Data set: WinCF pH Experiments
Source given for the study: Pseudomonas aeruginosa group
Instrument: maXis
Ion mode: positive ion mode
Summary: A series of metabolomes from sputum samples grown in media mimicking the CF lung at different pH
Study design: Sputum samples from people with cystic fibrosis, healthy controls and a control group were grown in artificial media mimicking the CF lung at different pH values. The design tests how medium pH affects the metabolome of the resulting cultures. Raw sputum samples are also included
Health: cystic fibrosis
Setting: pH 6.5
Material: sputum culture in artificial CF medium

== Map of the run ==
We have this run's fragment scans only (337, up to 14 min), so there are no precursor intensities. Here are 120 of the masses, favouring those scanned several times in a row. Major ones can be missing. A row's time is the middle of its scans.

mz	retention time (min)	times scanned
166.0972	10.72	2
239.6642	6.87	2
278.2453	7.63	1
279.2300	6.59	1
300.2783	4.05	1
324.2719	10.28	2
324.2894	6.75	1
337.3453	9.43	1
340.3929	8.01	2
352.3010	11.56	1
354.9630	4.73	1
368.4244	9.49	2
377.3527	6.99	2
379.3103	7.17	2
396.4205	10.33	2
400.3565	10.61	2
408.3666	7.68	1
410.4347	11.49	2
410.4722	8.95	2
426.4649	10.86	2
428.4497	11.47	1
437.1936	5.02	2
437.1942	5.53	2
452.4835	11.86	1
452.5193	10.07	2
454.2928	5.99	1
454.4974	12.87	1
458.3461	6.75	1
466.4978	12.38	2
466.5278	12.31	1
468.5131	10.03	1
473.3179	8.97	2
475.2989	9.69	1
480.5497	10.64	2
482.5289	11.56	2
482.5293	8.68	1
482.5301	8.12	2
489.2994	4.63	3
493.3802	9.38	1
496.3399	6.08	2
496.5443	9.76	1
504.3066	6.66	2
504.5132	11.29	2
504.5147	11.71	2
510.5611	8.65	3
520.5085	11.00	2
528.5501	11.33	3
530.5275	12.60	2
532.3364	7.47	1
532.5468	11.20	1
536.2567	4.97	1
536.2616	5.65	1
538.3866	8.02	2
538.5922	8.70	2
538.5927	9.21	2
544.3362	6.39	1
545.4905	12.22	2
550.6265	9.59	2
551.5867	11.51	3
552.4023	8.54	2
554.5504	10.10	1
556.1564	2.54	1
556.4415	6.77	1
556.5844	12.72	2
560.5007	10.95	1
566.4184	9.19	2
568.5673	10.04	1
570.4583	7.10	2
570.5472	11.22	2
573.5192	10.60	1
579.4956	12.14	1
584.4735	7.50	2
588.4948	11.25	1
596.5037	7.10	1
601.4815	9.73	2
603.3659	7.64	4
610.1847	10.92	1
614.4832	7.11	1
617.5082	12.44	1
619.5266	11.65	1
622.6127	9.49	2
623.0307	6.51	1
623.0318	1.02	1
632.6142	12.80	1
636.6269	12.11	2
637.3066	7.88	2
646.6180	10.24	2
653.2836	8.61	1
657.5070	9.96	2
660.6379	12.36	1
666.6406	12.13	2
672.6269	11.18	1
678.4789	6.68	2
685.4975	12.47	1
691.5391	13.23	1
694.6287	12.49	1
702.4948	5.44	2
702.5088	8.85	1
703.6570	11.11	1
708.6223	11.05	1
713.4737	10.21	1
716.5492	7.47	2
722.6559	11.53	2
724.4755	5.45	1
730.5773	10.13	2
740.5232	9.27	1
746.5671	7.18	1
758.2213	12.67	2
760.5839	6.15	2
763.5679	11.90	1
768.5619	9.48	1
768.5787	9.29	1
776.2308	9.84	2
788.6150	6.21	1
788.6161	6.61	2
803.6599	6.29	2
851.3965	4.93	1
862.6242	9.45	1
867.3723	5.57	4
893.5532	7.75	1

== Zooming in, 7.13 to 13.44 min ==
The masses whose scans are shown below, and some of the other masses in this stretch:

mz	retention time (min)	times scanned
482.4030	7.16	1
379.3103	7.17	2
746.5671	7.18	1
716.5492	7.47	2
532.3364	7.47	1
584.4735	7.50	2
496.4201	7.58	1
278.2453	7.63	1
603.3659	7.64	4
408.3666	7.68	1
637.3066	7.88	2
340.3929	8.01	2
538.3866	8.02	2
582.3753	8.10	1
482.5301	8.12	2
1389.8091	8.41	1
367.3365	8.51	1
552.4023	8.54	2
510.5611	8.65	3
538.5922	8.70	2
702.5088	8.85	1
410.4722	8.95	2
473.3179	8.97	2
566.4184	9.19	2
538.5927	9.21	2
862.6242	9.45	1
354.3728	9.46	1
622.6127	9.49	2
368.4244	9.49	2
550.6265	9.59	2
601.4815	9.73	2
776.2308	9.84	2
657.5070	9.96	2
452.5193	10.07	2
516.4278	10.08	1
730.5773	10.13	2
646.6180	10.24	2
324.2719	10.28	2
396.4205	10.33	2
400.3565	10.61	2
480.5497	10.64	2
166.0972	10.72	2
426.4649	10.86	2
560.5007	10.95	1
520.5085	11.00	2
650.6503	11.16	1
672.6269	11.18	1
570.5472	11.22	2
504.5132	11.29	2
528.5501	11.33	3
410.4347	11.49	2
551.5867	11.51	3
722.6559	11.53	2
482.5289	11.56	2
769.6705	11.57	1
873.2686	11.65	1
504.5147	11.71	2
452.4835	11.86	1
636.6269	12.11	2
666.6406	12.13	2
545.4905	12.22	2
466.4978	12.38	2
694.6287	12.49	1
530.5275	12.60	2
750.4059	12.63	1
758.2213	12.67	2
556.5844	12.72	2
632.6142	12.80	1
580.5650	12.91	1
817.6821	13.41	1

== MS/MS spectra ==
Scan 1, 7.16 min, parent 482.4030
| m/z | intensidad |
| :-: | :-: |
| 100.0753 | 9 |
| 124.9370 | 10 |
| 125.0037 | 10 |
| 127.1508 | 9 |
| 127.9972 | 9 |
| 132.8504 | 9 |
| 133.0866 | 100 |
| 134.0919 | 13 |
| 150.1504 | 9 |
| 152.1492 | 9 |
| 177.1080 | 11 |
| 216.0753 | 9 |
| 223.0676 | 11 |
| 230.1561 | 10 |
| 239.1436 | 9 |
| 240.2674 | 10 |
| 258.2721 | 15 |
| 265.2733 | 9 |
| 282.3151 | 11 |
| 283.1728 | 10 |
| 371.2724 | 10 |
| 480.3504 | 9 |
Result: Low-mass fragments fit 133.0866 C6H13O3+. Commonly read as 133.0866 (polyethylene glycol unit), though other structures fit.

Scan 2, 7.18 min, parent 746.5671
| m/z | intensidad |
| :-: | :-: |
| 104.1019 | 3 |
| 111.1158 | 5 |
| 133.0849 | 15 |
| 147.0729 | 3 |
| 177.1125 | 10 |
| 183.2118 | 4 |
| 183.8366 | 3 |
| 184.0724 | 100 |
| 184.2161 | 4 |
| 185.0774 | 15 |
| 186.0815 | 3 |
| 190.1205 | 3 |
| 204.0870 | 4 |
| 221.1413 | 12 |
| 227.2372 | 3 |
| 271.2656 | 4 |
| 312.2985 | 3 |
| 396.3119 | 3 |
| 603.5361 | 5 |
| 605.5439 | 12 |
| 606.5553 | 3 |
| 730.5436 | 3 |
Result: The ion is C41H81NO8P+.
Fragment ions: 111.1158 C8H15+; 184.0724 C5H15NO4P+; 204.0870 C8H14NO5+; 603.5361 C39H71O4+

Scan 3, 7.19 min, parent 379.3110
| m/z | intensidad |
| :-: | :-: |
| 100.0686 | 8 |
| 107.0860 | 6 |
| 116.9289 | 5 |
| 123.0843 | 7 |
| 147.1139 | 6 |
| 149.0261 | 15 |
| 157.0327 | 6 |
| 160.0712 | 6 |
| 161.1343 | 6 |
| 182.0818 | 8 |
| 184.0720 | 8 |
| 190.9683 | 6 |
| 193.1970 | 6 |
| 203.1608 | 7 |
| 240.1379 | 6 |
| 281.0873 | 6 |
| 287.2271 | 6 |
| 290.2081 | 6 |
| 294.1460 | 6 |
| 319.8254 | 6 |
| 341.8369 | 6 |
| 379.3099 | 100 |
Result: Low-mass fragments fit 107.0860 C8H11+.

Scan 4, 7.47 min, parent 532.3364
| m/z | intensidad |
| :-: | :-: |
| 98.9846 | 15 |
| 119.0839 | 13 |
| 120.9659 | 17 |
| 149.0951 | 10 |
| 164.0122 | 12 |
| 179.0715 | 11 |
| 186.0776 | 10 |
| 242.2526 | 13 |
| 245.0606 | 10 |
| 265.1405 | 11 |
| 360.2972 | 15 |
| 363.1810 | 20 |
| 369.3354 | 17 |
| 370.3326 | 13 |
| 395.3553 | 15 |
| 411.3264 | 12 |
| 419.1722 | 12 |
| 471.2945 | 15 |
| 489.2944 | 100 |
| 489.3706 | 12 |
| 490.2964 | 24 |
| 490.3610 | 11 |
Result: Likely the lipid LPE 20:0 (C25H52NO7P, [M+Na]+). This scan alone may not settle the call.
Fragment ions: 149.0951 C10H13O+; 369.3354 C23H45O3+ (C2H7NNaO4P lost); 370.3326 C22H44NO3+ (C3H8NaO4P lost); 489.2944 C23H47NaO7P+ (C2H5N lost)

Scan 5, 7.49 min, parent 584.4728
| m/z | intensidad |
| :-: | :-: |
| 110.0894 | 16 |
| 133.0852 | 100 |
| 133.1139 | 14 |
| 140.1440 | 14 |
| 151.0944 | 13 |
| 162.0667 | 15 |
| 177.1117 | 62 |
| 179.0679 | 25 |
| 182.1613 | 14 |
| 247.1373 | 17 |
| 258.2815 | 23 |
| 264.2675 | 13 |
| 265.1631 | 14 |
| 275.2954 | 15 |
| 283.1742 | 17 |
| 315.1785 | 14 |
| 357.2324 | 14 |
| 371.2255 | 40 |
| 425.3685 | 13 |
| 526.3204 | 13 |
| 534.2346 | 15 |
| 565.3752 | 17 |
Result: [M+NH4]+ of C30H62O9; a weak lead is CCCCCCCCCCCCCCOCCOCCOCCOCCOCCOCCOCCOCCO or something close to it.

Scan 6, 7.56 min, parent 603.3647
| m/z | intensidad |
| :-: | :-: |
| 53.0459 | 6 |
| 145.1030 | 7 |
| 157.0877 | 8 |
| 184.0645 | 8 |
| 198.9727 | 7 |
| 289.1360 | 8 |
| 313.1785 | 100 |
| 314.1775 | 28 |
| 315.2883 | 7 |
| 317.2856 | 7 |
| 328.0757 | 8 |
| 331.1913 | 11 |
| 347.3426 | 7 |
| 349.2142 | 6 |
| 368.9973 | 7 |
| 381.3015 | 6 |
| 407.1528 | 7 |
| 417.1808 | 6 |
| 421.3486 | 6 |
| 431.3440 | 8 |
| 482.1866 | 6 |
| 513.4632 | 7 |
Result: The ion is C36H52NaO6+. This scan alone may not settle the call.
Fragment ions: 315.2883 C19H39O3+; 317.2856 C22H37O+; 331.1913 C20H27O4+; 381.3015 C23H41O4+; 421.3486 C30H45O+ (C6H7NaO5 lost)

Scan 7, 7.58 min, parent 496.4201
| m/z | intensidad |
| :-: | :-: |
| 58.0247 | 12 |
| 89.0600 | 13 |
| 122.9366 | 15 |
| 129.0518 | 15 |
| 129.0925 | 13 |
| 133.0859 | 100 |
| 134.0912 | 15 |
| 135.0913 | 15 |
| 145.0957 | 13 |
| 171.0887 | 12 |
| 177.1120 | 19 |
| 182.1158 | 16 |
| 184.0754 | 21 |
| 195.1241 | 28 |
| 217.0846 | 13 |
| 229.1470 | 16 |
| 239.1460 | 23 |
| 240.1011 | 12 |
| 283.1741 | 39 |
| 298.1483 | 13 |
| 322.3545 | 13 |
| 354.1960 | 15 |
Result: Tentative composition C26H58NO7+.

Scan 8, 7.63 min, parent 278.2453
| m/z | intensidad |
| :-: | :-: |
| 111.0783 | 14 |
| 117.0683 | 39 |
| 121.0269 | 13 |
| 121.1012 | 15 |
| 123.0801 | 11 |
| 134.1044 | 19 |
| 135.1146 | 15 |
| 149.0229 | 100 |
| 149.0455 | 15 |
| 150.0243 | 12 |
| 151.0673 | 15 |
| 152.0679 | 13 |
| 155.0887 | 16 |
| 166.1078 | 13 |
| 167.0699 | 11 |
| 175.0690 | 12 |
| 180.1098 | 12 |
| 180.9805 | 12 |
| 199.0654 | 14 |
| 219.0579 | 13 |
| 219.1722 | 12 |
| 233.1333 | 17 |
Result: Neutral losses: C3H9N to 219.1722.

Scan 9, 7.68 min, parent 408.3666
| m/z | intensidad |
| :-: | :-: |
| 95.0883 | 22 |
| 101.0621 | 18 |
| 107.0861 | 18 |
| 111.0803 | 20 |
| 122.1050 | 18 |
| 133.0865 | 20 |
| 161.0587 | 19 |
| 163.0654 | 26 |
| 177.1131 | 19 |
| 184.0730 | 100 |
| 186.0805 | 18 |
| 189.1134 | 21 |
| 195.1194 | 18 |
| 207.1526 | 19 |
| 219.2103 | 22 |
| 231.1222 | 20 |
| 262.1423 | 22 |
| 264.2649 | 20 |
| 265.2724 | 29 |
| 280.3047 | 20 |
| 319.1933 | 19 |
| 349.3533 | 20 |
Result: Low-mass fragments fit 133.0865 C6H13O3+, 107.0861 C8H11+. Commonly read as 133.0865 (polyethylene glycol unit), though other structures fit.

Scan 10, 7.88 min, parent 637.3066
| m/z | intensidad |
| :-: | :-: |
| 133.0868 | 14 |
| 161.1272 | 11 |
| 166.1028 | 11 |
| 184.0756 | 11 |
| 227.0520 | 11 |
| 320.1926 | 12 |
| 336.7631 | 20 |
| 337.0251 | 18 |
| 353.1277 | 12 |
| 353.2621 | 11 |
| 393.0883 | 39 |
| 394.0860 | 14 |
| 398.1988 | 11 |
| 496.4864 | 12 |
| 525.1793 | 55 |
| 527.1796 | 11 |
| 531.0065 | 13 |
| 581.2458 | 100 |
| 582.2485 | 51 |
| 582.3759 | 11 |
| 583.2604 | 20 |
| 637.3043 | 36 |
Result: Neutral losses: C4H8 to 581.2458. Low-mass fragments fit 133.0868 C6H13O3+.

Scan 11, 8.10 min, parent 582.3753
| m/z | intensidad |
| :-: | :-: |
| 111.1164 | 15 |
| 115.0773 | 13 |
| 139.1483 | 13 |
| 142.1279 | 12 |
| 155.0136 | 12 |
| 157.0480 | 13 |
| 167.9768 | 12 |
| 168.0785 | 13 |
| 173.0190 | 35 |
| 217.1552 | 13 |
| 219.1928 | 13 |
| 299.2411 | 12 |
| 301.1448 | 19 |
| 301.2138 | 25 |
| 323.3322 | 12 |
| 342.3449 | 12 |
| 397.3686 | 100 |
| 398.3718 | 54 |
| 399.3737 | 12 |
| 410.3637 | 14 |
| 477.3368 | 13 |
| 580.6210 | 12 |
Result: Tentative composition C28H57NO9P+.

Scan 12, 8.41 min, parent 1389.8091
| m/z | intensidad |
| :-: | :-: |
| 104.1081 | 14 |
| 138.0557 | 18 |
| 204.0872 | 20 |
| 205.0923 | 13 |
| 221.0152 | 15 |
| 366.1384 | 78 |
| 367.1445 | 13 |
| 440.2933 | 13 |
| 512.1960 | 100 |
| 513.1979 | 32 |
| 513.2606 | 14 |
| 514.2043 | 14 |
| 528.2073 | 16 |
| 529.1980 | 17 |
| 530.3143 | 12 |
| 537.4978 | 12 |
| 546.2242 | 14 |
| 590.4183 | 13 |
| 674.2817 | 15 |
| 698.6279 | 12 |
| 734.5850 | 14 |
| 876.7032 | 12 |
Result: Tentative composition C66H121N2O28+. Class: Sphingolipids.
Ranked candidates for C66H120N2O28 [M+H]+: GalGb4Cer d18:1/16:0, CCCCCCCCCCCCCC=CC(O)C(COC1OC(CO)C(OC2OC(CO)C(OC3OC(CO)C(O)C(OC4OC(CO)C(O)C(OC5OC(CO)C(O)C(O)C5O)C4NC(C)=O)C3O)C(O)C2O)C(O)C1O)NC(=O)CCCCCCCCCCCCCCC, p=0.13; Fuc-GA1 t18:0/16:1, CCCCCCCCCC=CCCCCC(=O)NC(COC1OC(CO)C(OC2OC(CO)C(OC3OC(CO)C(O)C(OC4OC(CO)C(O)C(O)C4OC4OC(C)C(O)C(O)C4O)C3NC(C)=O)C(O)C2O)C(O)C1O)C(O)C(O)CCCCCCCCCCCCCC, p=0.13; NOR1 d18:1/16:0, CCCCCCCCCCCCCC=CC(O)C(COC1OC(CO)C(OC2OC(CO)C(OC3OC(CO)C(O)C(OC4OC(CO)C(OC5OC(CO)C(O)C(O)C5O)C(O)C4NC(C)=O)C3O)C(O)C2O)C(O)C1O)NC(=O)CCCCCCCCCCCCCCC, p=0.06; GalNAcGalGb3Cer d18:1/16:0, CCCCCCCCCCCCCC=CC(O)C(COC1OC(CO)C(OC2OC(CO)C(OC3OC(CO)C(O)C(OC4OC(CO)C(O)C(OC5OC(CO)C(O)C(O)C5NC(C)=O)C4O)C3O)C(O)C2O)C(O)C1O)NC(=O)CCCCCCCCCCCCCCC, p=0.04; something else, p=0.64
Fragment ions: 138.0557 C7H8NO2+; 204.0872 C8H14NO5+; 366.1384 C14H24NO10+; 440.2933 C31H38NO+; 512.1960 C20H34NO14+; 514.2043 C27H32NO9+

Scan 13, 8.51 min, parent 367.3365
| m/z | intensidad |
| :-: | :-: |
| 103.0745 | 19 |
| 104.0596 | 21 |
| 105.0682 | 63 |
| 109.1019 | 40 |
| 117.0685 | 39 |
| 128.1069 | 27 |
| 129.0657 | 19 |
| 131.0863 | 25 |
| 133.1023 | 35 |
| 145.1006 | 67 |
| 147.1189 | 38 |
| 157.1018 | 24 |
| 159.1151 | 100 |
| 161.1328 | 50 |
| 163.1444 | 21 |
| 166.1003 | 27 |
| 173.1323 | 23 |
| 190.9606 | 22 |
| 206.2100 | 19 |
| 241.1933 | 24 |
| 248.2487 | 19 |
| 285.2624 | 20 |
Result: Tentative composition C27H43+. This scan alone may not settle the call. Some main peaks are unassigned, so the spectrum may be mixed.

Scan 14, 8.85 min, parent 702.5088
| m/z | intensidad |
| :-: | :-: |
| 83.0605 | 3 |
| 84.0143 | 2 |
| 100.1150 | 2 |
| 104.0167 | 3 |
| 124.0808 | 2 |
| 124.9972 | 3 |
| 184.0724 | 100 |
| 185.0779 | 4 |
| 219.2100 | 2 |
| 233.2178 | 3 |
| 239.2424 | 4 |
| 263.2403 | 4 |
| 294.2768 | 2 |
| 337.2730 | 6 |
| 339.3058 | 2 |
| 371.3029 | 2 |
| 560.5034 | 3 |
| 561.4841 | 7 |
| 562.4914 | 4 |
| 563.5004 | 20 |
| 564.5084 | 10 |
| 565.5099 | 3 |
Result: Tentative composition C38H73NO8P+. Class: Glycerophospholipids.
Fragment ions: 184.0724 C5H15NO4P+; 337.2730 C21H37O3+; 561.4841 C36H65O4+ (C2H8NO4P lost); 563.5004 C36H67O4+ (C2H6NO4P lost)

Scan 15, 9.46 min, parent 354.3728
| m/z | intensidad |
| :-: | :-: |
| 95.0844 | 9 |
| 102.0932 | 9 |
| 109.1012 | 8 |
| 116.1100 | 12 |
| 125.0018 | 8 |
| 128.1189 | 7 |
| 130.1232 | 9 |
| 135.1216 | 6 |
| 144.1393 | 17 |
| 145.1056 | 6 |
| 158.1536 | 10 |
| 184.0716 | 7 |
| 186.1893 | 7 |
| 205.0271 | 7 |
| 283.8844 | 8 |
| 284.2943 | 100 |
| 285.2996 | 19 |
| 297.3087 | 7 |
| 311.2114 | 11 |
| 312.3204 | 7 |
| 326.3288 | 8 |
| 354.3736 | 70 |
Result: C23H48NO+; most likely C23H47NO as [M+H]+. No structure assigned.
Ranked candidates for C23H47NO [M+H]+: amylamine-C18:0, CCCCCCCCCCCCCCCCCC(=O)NCCCCC, p=0.10; N-(3-methylbutyl)octadecanamide, CCCCCCCCCCCCCCCCCC(=O)NCCC(C)C, p=0.08; something else, p=0.82
Fragment ions: 95.0844 C7H11+; 109.1012 C8H13+; 130.1232 C7H16NO+; 158.1536 C9H20NO+ (C14H28 lost); 284.2943 C18H38NO+ (C5H10 lost); 354.3736 precursor

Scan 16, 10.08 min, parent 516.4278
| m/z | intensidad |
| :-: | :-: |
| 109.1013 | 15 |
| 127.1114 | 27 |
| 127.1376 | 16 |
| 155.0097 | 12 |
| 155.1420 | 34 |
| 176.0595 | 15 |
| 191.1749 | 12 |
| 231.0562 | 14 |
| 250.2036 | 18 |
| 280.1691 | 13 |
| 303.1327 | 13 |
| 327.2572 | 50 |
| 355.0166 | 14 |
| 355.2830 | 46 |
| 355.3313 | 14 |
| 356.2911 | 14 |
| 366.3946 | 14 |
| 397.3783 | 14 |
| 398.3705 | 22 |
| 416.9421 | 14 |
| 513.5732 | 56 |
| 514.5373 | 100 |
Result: Tentative composition C29H58NO6+. This scan alone may not settle the call. Some main peaks are unassigned, so the spectrum may be mixed.

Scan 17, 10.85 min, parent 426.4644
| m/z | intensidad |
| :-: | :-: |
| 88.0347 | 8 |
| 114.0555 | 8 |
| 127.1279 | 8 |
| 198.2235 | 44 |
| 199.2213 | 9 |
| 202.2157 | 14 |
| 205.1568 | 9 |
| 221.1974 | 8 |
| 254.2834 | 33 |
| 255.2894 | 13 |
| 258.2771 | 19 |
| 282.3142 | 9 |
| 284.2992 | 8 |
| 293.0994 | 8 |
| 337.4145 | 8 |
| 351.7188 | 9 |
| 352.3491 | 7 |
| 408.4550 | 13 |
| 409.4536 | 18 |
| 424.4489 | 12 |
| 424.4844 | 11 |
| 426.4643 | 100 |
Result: Tentative composition C28H60NO+. This scan alone may not settle the call.

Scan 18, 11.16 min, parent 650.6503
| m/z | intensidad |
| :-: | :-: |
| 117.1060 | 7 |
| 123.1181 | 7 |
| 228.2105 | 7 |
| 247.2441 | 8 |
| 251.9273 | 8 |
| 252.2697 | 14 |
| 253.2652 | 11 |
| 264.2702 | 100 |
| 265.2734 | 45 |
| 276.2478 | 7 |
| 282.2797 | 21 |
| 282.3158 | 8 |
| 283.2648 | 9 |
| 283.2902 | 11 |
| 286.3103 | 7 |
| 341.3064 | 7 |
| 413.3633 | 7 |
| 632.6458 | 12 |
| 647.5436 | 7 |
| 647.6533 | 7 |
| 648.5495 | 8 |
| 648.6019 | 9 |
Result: Not annotated.

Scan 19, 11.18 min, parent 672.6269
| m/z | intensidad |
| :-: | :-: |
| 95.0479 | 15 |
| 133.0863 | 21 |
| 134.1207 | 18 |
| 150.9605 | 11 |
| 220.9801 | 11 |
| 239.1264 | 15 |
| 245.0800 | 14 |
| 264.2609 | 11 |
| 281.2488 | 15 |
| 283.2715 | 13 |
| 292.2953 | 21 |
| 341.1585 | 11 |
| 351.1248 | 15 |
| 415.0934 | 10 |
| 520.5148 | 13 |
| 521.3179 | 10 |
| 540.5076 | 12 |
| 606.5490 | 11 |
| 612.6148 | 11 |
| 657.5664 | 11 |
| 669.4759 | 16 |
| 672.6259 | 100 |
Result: The ion is C42H83NNaO3+. This ion alone may not settle the call.

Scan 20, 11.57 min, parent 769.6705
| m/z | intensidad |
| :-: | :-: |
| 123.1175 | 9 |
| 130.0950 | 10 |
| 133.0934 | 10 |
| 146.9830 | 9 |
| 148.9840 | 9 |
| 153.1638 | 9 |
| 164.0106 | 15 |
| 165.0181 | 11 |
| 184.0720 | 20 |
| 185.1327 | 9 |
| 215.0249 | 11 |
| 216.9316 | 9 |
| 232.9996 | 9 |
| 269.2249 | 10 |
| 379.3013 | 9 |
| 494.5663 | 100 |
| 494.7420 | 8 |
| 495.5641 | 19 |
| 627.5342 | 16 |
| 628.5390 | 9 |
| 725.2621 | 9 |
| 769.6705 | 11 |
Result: Low-mass fragments fit 153.1638 C11H21+, 123.1175 C9H15+.

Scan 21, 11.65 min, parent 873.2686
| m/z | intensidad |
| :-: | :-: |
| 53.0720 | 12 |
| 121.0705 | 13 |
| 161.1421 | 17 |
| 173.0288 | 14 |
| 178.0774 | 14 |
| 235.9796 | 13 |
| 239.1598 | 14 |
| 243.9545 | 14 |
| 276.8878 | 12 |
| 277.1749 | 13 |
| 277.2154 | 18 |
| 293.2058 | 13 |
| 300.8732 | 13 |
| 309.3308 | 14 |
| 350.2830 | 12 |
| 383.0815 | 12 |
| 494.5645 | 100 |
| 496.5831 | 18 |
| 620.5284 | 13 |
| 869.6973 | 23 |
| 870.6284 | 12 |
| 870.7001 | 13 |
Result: Unassigned.

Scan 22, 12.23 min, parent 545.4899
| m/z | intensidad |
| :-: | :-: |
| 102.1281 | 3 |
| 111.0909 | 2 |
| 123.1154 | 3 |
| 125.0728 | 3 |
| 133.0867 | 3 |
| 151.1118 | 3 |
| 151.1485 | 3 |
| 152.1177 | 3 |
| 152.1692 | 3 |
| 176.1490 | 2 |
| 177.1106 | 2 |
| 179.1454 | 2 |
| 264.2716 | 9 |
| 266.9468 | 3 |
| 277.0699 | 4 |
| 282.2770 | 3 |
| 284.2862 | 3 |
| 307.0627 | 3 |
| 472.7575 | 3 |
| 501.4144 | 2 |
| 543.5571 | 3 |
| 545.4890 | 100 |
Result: Low-mass fragments fit 152.1177 C8H14N3+, 151.1485 C11H19+, 133.0867 C6H13O3+, 111.0909 C6H11N2+, 102.1281 C6H16N+. Commonly read as 133.0867 (polyethylene glycol unit), though other structures fit.

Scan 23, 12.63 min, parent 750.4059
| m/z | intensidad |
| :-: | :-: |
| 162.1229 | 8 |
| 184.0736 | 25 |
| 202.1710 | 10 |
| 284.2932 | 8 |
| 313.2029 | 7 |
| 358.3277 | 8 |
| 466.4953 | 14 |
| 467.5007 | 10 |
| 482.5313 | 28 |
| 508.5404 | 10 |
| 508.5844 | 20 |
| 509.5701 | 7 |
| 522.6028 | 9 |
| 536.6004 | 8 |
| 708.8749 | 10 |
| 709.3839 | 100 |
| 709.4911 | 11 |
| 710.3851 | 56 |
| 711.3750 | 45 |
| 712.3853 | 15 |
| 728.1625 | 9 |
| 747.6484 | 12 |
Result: Low-mass fragments fit 162.1229 C6H16N3O2+.

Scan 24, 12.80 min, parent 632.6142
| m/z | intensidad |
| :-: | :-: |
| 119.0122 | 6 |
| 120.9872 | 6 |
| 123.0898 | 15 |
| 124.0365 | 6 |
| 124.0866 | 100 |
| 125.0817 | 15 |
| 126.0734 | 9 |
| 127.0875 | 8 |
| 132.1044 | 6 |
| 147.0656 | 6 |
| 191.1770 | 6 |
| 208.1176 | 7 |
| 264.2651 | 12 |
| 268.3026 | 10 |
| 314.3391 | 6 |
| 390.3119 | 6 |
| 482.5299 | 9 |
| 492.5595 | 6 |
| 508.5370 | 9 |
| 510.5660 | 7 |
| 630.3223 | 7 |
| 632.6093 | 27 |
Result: Low-mass fragments fit 127.0875 C6H11N2O+, 125.0817 C5H9N4+.

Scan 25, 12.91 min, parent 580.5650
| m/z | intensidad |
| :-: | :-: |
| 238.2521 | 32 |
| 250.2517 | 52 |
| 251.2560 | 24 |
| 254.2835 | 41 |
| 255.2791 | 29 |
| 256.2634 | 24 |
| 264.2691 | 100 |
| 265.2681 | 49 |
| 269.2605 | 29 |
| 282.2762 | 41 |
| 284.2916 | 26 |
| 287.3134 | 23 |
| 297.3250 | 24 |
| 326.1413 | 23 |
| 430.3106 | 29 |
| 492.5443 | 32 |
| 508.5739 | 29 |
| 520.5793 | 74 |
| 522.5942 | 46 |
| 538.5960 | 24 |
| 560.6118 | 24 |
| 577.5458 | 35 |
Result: Cer 37:1;O2, C37H73NO3, [M+H]+; ceramide by its class-specific fragments.
Fragment ions: 238.2521 C16H32N+; 250.2517 C17H32N+; 254.2835 C17H36N+; 256.2634 C16H34NO+; 264.2691 C18H34N+

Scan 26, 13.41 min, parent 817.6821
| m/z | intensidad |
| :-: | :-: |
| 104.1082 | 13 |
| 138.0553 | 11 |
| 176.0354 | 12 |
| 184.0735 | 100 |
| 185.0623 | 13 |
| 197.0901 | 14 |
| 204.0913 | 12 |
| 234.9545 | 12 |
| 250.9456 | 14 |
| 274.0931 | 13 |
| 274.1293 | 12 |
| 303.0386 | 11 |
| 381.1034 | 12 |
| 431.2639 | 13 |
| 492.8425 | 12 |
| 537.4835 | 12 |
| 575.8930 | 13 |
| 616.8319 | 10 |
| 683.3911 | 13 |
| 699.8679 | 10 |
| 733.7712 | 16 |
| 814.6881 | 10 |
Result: Tentative composition C46H94N2O7P+. This scan alone may not settle the call.

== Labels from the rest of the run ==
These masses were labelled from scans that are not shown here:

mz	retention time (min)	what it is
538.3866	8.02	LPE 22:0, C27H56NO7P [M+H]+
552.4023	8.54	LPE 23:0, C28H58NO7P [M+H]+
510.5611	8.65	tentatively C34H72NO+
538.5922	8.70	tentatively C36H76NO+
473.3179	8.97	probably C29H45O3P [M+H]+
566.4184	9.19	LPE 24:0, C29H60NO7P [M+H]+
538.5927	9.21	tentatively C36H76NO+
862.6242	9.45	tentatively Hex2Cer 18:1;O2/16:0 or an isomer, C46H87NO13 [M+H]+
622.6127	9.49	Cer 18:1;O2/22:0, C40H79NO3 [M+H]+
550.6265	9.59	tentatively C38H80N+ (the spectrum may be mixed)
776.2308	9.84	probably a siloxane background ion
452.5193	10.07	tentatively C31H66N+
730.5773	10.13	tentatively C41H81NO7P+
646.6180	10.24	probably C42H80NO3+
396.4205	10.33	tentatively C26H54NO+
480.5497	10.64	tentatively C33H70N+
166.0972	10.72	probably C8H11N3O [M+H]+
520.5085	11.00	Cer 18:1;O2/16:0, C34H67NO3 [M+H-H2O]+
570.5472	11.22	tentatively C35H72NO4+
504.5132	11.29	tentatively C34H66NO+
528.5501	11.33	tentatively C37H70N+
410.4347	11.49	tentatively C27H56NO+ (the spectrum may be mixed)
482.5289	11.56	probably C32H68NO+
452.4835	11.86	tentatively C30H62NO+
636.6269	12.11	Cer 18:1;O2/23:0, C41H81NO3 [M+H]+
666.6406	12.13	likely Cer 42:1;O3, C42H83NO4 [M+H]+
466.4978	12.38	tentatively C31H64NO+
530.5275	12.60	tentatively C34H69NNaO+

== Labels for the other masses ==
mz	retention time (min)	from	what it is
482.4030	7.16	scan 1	unknown
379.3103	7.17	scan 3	unknown
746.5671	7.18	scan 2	C41H81NO8P+
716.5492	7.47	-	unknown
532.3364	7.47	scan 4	likely LPE 20:0, C25H52NO7P [M+Na]+
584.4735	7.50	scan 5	tentatively CCCCCCCCCCCCCCOCCOCCOCCOCCOCCOCCOCCOCCO or an isomer, C30H62O9 [M+NH4]+, usually a lab contaminant
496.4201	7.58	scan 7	tentatively C26H58NO7+
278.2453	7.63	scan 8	unknown
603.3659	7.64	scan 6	probably C36H52NaO6+
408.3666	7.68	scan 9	unknown
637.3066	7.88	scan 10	unknown
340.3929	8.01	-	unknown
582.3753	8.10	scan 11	tentatively C28H57NO9P+
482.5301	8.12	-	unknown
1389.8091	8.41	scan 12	tentatively C66H121N2O28+
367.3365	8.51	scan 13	tentatively C27H43+ (the spectrum may be mixed)
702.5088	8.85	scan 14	tentatively C38H73NO8P+
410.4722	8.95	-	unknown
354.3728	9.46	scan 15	probably C23H47NO [M+H]+
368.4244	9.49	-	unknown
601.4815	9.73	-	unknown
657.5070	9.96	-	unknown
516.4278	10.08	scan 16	tentatively C29H58NO6+ (the spectrum may be mixed)
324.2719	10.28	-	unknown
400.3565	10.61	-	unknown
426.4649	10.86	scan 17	tentatively C28H60NO+
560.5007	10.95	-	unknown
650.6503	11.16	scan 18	unknown
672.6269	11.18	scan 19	probably C42H83NNaO3+
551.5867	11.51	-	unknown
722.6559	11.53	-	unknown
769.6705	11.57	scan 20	unknown
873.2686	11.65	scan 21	unknown
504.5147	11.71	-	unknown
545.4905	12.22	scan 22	unknown
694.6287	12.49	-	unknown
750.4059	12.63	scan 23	unknown
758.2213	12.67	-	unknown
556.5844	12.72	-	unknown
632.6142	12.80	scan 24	unknown
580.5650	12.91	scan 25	Cer 37:1;O2, C37H73NO3 [M+H]+
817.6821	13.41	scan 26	tentatively C46H94N2O7P+